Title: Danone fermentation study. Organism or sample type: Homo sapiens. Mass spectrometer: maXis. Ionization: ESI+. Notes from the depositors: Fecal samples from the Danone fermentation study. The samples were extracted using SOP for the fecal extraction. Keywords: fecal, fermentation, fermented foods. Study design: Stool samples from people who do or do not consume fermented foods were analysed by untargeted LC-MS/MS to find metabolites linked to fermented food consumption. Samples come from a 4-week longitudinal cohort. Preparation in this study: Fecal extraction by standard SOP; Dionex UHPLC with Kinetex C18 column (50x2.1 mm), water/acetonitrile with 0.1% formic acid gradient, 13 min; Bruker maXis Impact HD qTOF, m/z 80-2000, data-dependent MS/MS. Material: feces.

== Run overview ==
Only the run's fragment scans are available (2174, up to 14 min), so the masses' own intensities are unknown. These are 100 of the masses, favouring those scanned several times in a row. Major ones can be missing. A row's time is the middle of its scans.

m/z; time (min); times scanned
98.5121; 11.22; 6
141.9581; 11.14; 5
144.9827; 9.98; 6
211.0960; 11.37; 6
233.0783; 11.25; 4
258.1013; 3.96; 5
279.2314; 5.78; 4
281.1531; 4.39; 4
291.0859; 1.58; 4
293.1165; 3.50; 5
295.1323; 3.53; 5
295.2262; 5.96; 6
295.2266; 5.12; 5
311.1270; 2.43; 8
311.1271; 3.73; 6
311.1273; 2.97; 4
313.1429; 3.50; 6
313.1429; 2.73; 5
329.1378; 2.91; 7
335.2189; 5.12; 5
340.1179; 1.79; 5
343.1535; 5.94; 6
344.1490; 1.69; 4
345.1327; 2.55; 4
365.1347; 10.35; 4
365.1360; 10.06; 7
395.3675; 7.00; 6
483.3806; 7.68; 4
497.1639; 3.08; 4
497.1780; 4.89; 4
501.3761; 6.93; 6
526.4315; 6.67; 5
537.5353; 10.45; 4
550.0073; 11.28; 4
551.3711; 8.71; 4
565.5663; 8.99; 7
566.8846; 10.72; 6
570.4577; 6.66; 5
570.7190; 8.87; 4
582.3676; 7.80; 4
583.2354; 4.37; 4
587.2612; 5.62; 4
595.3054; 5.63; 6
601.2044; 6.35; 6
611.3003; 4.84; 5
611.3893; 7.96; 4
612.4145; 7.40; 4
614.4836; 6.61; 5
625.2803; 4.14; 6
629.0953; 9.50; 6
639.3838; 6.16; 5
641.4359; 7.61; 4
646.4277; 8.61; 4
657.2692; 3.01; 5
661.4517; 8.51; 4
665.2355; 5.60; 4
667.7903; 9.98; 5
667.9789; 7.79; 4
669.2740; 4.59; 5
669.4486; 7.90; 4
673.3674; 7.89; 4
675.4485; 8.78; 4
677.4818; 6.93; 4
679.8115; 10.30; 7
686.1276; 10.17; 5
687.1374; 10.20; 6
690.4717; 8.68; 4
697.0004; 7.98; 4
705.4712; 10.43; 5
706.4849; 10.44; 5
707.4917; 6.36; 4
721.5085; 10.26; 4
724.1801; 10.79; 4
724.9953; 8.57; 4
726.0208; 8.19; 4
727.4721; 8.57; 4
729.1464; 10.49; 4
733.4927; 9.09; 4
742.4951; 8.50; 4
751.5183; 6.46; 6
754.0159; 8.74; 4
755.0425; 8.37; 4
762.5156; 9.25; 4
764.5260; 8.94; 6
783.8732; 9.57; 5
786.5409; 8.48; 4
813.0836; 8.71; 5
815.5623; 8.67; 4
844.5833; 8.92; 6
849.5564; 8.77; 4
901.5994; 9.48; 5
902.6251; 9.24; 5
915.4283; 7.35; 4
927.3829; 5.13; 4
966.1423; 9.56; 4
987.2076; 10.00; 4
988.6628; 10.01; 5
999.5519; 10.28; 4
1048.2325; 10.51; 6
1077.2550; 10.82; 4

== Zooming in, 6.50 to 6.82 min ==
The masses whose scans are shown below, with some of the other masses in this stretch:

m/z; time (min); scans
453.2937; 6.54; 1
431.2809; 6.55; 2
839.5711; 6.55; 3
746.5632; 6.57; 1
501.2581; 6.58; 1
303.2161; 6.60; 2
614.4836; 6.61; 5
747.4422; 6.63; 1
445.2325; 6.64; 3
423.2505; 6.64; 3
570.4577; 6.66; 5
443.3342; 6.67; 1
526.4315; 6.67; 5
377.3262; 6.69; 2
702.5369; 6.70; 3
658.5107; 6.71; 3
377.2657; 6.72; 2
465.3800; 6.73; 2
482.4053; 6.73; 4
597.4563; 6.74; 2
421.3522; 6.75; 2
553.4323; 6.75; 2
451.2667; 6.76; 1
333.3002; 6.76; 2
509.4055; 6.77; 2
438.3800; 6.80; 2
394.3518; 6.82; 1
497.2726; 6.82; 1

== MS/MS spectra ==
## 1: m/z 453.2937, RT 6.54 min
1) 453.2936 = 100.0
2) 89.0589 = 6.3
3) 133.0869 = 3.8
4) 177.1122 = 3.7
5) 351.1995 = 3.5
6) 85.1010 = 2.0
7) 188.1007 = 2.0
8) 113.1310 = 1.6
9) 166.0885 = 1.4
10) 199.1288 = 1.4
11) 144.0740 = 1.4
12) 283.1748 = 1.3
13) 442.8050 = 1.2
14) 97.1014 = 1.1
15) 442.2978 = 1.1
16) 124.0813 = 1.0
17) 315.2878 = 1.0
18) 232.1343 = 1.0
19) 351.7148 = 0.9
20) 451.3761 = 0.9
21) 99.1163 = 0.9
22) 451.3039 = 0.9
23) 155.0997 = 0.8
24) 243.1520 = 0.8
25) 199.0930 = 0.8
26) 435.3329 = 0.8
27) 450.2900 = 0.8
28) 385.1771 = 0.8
Fragments with one fitting formula: 99.1163 C7H15+, 97.1014 C7H13+, 89.0589 C4H9O2+, 85.1010 C6H13+. Commonly read as 89.0589 (polyethylene glycol unit), though other structures fit.

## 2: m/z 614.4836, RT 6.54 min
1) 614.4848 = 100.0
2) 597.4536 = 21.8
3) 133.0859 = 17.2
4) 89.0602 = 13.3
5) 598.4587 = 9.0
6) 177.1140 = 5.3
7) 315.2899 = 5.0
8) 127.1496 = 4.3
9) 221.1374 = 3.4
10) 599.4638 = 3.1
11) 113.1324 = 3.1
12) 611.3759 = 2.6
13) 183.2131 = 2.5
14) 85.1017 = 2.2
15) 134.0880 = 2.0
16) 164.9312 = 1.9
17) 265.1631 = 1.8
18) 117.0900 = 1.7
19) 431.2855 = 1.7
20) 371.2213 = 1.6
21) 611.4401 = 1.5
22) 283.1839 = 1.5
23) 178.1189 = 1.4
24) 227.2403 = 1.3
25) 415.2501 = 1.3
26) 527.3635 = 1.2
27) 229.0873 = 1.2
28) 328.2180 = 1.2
Composition C31H68NO10+; not identified further. Class: Organooxygen compounds.
Annotated peaks:
614.4848: precursor
597.4536: C31H65O10+ (loss of NH3)
315.2899: C19H39O3+
265.1631: C12H25O6+
221.1374: C10H21O5+
177.1140: C11H15NO+•
133.0859: C6H13O3+
117.0900: C6H13O2+
113.1324: C8H17+
89.0602: C4H9O2+
85.1017: C6H13+

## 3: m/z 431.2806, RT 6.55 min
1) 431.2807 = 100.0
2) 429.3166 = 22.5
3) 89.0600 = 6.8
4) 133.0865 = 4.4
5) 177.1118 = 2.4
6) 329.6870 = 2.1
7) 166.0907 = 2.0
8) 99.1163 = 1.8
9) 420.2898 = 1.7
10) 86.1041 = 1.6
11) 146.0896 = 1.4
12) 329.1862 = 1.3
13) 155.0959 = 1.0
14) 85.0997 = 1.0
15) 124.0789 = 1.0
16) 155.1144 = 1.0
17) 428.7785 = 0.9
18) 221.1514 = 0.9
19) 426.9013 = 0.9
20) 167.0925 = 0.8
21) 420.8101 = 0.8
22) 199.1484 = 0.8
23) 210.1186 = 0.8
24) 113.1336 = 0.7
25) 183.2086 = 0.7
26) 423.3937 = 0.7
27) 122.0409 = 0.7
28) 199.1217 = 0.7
Fragments with one fitting formula: 133.0865 C6H13O3+, 99.1163 C7H15+, 89.0600 C4H9O2+. Commonly read as 133.0865 (polyethylene glycol unit), 89.0600 (polyethylene glycol unit), though other structures fit.

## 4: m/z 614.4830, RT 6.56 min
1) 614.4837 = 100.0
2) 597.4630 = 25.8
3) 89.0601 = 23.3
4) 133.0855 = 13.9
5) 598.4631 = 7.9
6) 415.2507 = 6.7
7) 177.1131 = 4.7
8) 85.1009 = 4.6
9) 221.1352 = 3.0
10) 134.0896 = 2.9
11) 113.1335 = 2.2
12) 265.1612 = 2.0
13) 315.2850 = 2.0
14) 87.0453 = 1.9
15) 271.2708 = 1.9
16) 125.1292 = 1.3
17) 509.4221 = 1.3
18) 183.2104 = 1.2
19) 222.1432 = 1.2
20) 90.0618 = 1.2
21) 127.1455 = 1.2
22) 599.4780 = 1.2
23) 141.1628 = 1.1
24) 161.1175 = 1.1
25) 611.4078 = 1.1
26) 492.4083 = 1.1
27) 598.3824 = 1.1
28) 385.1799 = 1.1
Best ion formula, uncertain: C31H68NO10+. A better scan would help confirm this.

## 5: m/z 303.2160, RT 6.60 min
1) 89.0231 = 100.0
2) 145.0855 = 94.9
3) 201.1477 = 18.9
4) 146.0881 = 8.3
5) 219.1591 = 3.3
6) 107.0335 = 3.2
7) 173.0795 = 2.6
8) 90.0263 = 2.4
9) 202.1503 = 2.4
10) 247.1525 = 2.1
[M+H]+ of C16H30O5, probably dibutyl 2-butoxybutanedioate, CCCCOC(=O)CC(OCCCC)C(=O)OCCCC.
Chance of each structure for C16H30O5 [M+H]+:
dibutyl 2-butoxybutanedioate, CCCCOC(=O)CC(OCCCC)C(=O)OCCCC (0.72)
bis(2-methylpropyl) 2-(2-methylpropoxy)butanedioate, CC(C)COC(=O)CC(OCC(C)C)C(=O)OCC(C)C (0.03)
not listed (0.25)
Annotated peaks:
201.1477: C11H21O3+
145.0855: C7H13O3+
89.0231: C3H5O3+

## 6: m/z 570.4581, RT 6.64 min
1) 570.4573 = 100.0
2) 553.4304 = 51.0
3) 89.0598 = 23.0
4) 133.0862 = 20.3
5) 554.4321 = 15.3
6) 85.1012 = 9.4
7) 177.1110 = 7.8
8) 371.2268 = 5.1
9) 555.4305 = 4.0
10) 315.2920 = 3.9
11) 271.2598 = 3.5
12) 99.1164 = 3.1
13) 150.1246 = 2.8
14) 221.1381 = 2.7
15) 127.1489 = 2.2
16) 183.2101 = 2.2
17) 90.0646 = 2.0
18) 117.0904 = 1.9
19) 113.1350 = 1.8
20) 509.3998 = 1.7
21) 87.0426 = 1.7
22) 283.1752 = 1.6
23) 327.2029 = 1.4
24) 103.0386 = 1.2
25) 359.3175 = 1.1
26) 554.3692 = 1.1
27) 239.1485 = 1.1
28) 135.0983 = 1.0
Ion C29H64NO9+, likely [M+NH4]+ of C29H60O9; structure open. Class: Organooxygen compounds.
Chance of each structure for C29H60O9 [M+NH4]+:
CCCCCCCCCCCCCOCCOCCOCCOCCOCCOCCOCCOCCO (0.33)
CC(C)CCCCCCCCCCOCCOCCOCCOCCOCCOCCOCCOCCO (0.07)
not listed (0.60)
Annotated peaks:
570.4573: precursor
553.4304: C29H61O9+ (loss of NH3)
371.2268: C16H35O9+
221.1381: C10H21O5+
183.2101: C13H27+
177.1110: C8H17O4+
133.0862: C6H13O3+
127.1489: C9H19+
99.1164: C7H15+
89.0598: C4H9O2+
85.1012: C6H13+

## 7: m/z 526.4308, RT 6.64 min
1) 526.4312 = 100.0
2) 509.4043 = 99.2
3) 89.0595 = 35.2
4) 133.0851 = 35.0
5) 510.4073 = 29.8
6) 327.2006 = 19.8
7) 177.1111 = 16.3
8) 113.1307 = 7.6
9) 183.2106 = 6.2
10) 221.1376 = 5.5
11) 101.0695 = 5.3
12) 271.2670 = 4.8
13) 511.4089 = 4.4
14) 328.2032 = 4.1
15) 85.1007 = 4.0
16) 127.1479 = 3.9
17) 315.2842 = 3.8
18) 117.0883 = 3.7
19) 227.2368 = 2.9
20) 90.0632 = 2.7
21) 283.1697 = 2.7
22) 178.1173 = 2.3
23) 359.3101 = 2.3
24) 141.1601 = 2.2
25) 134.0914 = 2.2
Ion C27H60NO8+, likely [M+NH4]+ of C27H56O8; structure open. Class: Organooxygen compounds.
Chance of each structure for C27H56O8 [M+NH4]+:
CCCCCCCCCCCCCOCCOCCOCCOCCOCCOCCOCCO (0.23)
CC(C)CCCCCCCCCCOCCOCCOCCOCCOCCOCCOCCO (0.16)
not listed (0.61)
Annotated peaks:
526.4312: precursor
509.4043: C27H57O8+ (loss of NH3)
327.2006: C14H31O8+
183.2106: C13H27+
85.1007: C6H13+

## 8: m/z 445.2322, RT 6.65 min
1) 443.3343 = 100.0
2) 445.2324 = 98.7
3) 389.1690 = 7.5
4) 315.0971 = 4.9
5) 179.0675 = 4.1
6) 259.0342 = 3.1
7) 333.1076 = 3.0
Best ion formula, uncertain: C20H39NaO7P+.

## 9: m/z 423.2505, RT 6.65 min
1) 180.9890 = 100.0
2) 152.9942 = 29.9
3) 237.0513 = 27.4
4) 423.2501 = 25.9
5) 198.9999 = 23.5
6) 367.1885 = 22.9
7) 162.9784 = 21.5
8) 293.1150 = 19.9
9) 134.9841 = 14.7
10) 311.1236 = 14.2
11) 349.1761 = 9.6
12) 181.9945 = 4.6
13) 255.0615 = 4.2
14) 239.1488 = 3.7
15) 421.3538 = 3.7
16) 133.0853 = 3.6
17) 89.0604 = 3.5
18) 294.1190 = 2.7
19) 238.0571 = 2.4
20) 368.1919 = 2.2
[M+H]+ of C20H39O7P, probably dibutyl 2-dibutoxyphosphorylbutanedioate, CCCCOC(=O)CC(C(=O)OCCCC)P(=O)(OCCCC)OCCCC.
Chance of each structure for C20H39O7P [M+H]+:
dibutyl 2-dibutoxyphosphorylbutanedioate, CCCCOC(=O)CC(C(=O)OCCCC)P(=O)(OCCCC)OCCCC (0.76)
not listed (0.24)
Annotated peaks:
423.2501: precursor
367.1885: C16H32O7P+ (loss of C4H8)
349.1761: C16H30O6P+ (loss of C4H10O)
311.1236: C12H24O7P+
293.1150: C12H22O6P+
255.0615: C8H16O7P+
237.0513: C8H14O6P+
198.9999: C4H8O7P+
180.9890: C4H6O6P+
162.9784: C4H4O5P+
152.9942: C3H6O5P+
134.9841: C3H4O4P+

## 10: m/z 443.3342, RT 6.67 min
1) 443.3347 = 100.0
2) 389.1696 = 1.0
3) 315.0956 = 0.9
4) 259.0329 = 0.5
Best ion formula, uncertain: C23H48NaO6+. Another ion of the same compound would help confirm this.

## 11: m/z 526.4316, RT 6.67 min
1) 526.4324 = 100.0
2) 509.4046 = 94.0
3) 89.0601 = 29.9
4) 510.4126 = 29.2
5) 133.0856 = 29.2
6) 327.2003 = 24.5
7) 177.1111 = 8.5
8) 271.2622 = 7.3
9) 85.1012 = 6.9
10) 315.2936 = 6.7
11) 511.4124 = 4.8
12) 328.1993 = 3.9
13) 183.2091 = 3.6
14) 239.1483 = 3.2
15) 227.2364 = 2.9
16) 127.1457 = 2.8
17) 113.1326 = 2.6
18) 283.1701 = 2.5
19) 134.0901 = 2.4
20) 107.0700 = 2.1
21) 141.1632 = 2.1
Ion C27H60NO8+, likely [M+NH4]+ of C27H56O8; structure open. Class: Organooxygen compounds.
Chance of each structure for C27H56O8 [M+NH4]+:
CCCCCCCCCCCCCOCCOCCOCCOCCOCCOCCOCCO (0.23)
CC(C)CCCCCCCCCCOCCOCCOCCOCCOCCOCCOCCO (0.16)
not listed (0.61)
Annotated peaks:
526.4324: precursor
509.4046: C27H57O8+ (loss of NH3)
327.2003: C14H31O8+
271.2622: C17H35O2+
85.1012: C6H13+

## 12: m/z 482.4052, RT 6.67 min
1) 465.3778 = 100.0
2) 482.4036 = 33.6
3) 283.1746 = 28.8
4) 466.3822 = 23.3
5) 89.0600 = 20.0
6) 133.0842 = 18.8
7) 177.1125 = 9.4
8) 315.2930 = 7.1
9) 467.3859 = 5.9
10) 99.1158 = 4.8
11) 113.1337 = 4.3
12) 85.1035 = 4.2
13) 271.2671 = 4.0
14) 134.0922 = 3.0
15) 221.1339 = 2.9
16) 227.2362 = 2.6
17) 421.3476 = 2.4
Composition C25H56NO7+; not identified further. Another ion of the same compound would help confirm this.
Annotated peaks:
482.4036: precursor
465.3778: C25H53O7+ (loss of NH3)
283.1746: C12H27O7+
99.1158: C7H15+

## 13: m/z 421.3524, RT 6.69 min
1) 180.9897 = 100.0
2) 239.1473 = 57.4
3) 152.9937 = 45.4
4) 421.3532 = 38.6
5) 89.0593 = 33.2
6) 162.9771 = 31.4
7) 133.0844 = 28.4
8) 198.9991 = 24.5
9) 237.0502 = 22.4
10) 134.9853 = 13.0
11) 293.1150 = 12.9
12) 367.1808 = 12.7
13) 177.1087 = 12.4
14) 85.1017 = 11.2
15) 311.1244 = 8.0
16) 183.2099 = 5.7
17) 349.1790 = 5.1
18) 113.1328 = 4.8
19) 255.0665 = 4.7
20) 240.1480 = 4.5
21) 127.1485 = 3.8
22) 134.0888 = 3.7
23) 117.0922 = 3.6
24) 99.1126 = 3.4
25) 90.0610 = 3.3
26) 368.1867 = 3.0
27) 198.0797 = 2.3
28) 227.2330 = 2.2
Ion C23H49O6+, likely [M+H]+ of C23H48O6; structure open. Much of the strong signal is not assigned to this ion.

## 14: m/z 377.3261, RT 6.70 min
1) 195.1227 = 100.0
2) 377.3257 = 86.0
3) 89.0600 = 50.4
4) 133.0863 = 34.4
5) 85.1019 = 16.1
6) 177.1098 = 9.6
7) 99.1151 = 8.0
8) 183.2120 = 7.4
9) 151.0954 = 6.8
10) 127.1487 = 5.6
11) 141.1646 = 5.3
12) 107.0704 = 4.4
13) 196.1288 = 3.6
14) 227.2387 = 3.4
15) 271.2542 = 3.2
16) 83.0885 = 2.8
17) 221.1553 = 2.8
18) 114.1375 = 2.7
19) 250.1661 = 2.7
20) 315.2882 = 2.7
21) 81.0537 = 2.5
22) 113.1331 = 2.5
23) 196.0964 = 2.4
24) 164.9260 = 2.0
Ion C21H45O5+, likely [M+H]+ of C21H44O5; structure open. Class: Organooxygen compounds.
Chance of each structure for C21H44O5 [M+H]+:
2-[2-[2-(2-tridecoxyethoxy)ethoxy]ethoxy]ethanol, CCCCCCCCCCCCCOCCOCCOCCOCCO (0.43)
2-[2-[2-[2-(11-methyldodecoxy)ethoxy]ethoxy]ethoxy]ethanol, CC(C)CCCCCCCCCCOCCOCCOCCOCCO (0.05)
not listed (0.52)
Annotated peaks:
377.3257: precursor
195.1227: C8H19O5+
151.0954: C6H15O4+
141.1646: C10H21+
127.1487: C9H19+
107.0704: C4H11O3+
85.1019: C6H13+

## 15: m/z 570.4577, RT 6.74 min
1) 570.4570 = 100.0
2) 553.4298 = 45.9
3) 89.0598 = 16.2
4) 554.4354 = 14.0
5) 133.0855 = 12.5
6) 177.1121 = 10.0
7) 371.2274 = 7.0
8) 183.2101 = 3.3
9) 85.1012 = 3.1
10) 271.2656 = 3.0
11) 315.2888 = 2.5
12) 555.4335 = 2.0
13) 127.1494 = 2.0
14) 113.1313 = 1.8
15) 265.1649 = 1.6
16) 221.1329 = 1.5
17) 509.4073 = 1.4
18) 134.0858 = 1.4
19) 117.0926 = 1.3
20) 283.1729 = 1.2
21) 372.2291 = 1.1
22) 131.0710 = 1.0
Ion C29H64NO9+, likely [M+NH4]+ of C29H60O9; structure open. Class: Organooxygen compounds.
Chance of each structure for C29H60O9 [M+NH4]+:
CCCCCCCCCCCCCOCCOCCOCCOCCOCCOCCOCCOCCO (0.33)
CC(C)CCCCCCCCCCOCCOCCOCCOCCOCCOCCOCCOCCO (0.07)
not listed (0.60)
Annotated peaks:
570.4570: precursor
553.4298: C29H61O9+ (loss of NH3)
371.2274: C16H35O9+
183.2101: C13H27+
177.1121: C8H17O4+
133.0855: C6H13O3+
89.0598: C4H9O2+
85.1012: C6H13+

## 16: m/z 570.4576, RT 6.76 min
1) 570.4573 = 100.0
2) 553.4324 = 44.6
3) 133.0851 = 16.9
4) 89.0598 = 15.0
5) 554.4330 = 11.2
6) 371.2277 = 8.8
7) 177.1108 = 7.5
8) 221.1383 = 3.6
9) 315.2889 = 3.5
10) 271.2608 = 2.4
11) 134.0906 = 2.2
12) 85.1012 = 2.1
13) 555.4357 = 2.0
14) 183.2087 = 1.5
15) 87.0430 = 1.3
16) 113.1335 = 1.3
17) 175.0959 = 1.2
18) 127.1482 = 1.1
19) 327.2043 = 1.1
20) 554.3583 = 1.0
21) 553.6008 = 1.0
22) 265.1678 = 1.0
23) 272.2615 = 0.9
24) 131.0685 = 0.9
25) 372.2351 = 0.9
Ion C29H64NO9+, likely [M+NH4]+ of C29H60O9; structure open. Class: Organooxygen compounds.
Chance of each structure for C29H60O9 [M+NH4]+:
CCCCCCCCCCCCCOCCOCCOCCOCCOCCOCCOCCOCCO (0.33)
CC(C)CCCCCCCCCCOCCOCCOCCOCCOCCOCCOCCOCCO (0.07)
not listed (0.60)
Annotated peaks:
570.4573: precursor
553.4324: C29H61O9+ (loss of NH3)
371.2277: C16H35O9+
221.1383: C10H21O5+
133.0851: C6H13O3+
89.0598: C4H9O2+
85.1012: C6H13+

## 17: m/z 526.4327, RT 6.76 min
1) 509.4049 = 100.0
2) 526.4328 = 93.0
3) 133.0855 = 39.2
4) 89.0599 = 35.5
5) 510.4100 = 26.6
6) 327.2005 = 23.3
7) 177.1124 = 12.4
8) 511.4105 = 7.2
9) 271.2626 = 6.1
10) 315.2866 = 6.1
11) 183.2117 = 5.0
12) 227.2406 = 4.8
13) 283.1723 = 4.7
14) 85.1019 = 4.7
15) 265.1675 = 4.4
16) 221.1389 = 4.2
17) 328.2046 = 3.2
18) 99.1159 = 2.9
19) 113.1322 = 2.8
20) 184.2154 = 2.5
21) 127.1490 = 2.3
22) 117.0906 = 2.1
Ion C27H60NO8+, likely [M+NH4]+ of C27H56O8; structure open. Class: Organooxygen compounds.
Chance of each structure for C27H56O8 [M+NH4]+:
CCCCCCCCCCCCCOCCOCCOCCOCCOCCOCCOCCO (0.23)
CC(C)CCCCCCCCCCOCCOCCOCCOCCOCCOCCOCCO (0.16)
not listed (0.61)
Annotated peaks:
526.4328: precursor
509.4049: C27H57O8+ (loss of NH3)
327.2005: C14H31O8+
271.2626: C17H35O2+
85.1019: C6H13+

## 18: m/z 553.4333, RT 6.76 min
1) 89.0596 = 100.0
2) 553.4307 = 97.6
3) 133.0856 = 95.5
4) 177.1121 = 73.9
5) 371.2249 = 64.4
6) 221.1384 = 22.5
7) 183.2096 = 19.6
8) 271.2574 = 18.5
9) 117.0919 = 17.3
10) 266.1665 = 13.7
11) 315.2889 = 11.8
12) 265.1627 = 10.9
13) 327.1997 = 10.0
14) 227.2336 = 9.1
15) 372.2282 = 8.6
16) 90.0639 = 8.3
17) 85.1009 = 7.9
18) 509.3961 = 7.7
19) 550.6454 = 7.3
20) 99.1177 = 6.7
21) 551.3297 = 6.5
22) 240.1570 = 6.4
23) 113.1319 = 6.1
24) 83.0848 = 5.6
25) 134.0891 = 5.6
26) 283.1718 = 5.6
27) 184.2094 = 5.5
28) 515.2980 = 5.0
Ion C29H61O9+, likely [M+H]+ of C29H60O9; structure open. Class: Organooxygen compounds.
Chance of each structure for C29H60O9 [M+H]+:
CCCCCCCCCCCCCOCCOCCOCCOCCOCCOCCOCCOCCO (0.36)
CC(C)CCCCCCCCCCOCCOCCOCCOCCOCCOCCOCCOCCO (0.05)
not listed (0.59)
Annotated peaks:
553.4307: precursor
371.2249: C16H35O9+
327.1997: C14H31O8+
315.2889: C19H39O3+
265.1627: C12H25O6+
221.1384: C10H21O5+
183.2096: C13H27+
177.1121: C8H17O4+
133.0856: C6H13O3+
113.1319: C8H17+
99.1177: C7H15+
89.0596: C4H9O2+
85.1009: C6H13+
83.0848: C6H11+

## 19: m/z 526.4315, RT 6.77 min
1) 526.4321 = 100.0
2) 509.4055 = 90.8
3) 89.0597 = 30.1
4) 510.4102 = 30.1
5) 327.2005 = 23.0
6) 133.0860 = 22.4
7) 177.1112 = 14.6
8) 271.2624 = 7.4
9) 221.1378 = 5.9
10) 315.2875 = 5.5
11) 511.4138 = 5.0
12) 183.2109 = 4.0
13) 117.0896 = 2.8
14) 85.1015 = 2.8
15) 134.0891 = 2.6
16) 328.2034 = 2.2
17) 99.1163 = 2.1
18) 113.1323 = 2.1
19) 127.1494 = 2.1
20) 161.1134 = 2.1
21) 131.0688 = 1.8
Ion C27H60NO8+, likely [M+NH4]+ of C27H56O8; structure open. Class: Organooxygen compounds.
Chance of each structure for C27H56O8 [M+NH4]+:
CCCCCCCCCCCCCOCCOCCOCCOCCOCCOCCOCCO (0.23)
CC(C)CCCCCCCCCCOCCOCCOCCOCCOCCOCCOCCO (0.16)
not listed (0.61)
Annotated peaks:
526.4321: precursor
509.4055: C27H57O8+ (loss of NH3)
327.2005: C14H31O8+
271.2624: C17H35O2+
183.2109: C13H27+

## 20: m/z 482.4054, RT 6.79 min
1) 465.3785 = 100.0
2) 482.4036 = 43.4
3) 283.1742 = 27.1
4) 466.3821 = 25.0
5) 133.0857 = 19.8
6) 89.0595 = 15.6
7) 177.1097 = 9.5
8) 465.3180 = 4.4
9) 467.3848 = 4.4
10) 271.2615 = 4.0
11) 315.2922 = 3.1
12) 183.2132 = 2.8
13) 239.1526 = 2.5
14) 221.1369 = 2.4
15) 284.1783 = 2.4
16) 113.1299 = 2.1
Ion C25H56NO7+, likely [M+NH4]+ of C25H52O7; structure open. Class: Organooxygen compounds.
Chance of each structure for C25H52O7 [M+NH4]+:
CCCCCCCCCCCCCOCCOCCOCCOCCOCCOCCO (0.33)
CC(C)CCCCCCCCCCOCCOCCOCCOCCOCCOCCO (0.15)
not listed (0.52)
Annotated peaks:
482.4036: precursor
465.3785: C25H53O7+ (loss of NH3)
283.1742: C12H27O7+

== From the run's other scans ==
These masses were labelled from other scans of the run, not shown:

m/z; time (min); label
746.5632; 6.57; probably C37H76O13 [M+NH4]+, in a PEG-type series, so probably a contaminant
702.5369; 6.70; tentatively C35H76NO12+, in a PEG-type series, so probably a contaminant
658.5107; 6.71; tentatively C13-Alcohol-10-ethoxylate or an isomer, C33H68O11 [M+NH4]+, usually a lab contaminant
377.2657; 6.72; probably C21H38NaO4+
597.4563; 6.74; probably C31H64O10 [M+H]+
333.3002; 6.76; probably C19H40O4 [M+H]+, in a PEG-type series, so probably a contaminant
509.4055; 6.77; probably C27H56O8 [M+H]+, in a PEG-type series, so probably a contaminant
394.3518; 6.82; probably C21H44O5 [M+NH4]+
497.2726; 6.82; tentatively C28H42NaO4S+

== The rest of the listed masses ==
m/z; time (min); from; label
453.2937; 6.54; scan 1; unknown
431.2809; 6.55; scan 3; unknown
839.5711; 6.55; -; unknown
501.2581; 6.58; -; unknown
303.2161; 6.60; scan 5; likely dibutyl 2-butoxybutanedioate, C16H30O5 [M+H]+, usually a lab contaminant
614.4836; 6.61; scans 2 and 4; C31H68NO10+, in a PEG-type series, so probably a contaminant
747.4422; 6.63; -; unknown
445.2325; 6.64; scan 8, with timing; probably [M+Na]+ of the molecule that gives 423.2505 (likely dibutyl 2-dibutoxyphosphorylbutanedioate), usually a lab contaminant
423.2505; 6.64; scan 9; likely dibutyl 2-dibutoxyphosphorylbutanedioate, C20H39O7P [M+H]+, usually a lab contaminant
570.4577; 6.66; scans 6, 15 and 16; probably C29H60O9 [M+NH4]+, in a PEG-type series, so probably a contaminant
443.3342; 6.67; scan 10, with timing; probably [M+Na]+ of the molecule that gives 421.3522 (C23H48O6), in a PEG-type series, so probably a contaminant
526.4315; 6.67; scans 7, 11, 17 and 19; probably C27H56O8 [M+NH4]+, in a PEG-type series, so probably a contaminant
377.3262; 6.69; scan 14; probably C21H44O5 [M+H]+, in a PEG-type series, so probably a contaminant
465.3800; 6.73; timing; probably [M+H]+ of the molecule that gives 482.4053 (C25H52O7), in a PEG-type series, so probably a contaminant
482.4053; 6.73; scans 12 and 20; probably C25H52O7 [M+NH4]+, in a PEG-type series, so probably a contaminant
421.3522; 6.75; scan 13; probably C23H48O6 [M+H]+ (the spectrum may be mixed), in a PEG-type series, so probably a contaminant
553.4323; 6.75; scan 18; probably C29H60O9 [M+H]+, in a PEG-type series, so probably a contaminant
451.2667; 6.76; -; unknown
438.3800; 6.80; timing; probably [M+NH4]+ of the molecule that gives 421.3522 (C23H48O6), in a PEG-type series, so probably a contaminant

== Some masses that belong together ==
- At 6.64 min, 2 masses probably come from one molecule, likely dibutyl 2-dibutoxyphosphorylbutanedioate (C20H39O7P), usually a lab contaminant: 423.2505 [M+H]+ and 445.2325 [M+Na]+.
- At 6.73 min, 2 masses probably come from one molecule, C25H52O7, in a PEG-type series, so probably a contaminant: 482.4053 [M+NH4]+ and 465.3800 [M+H]+.
- At 6.75 min, 3 masses probably come from one molecule, C23H48O6, in a PEG-type series, so probably a contaminant: 421.3522 [M+H]+, 443.3342 [M+Na]+ and 438.3800 [M+NH4]+.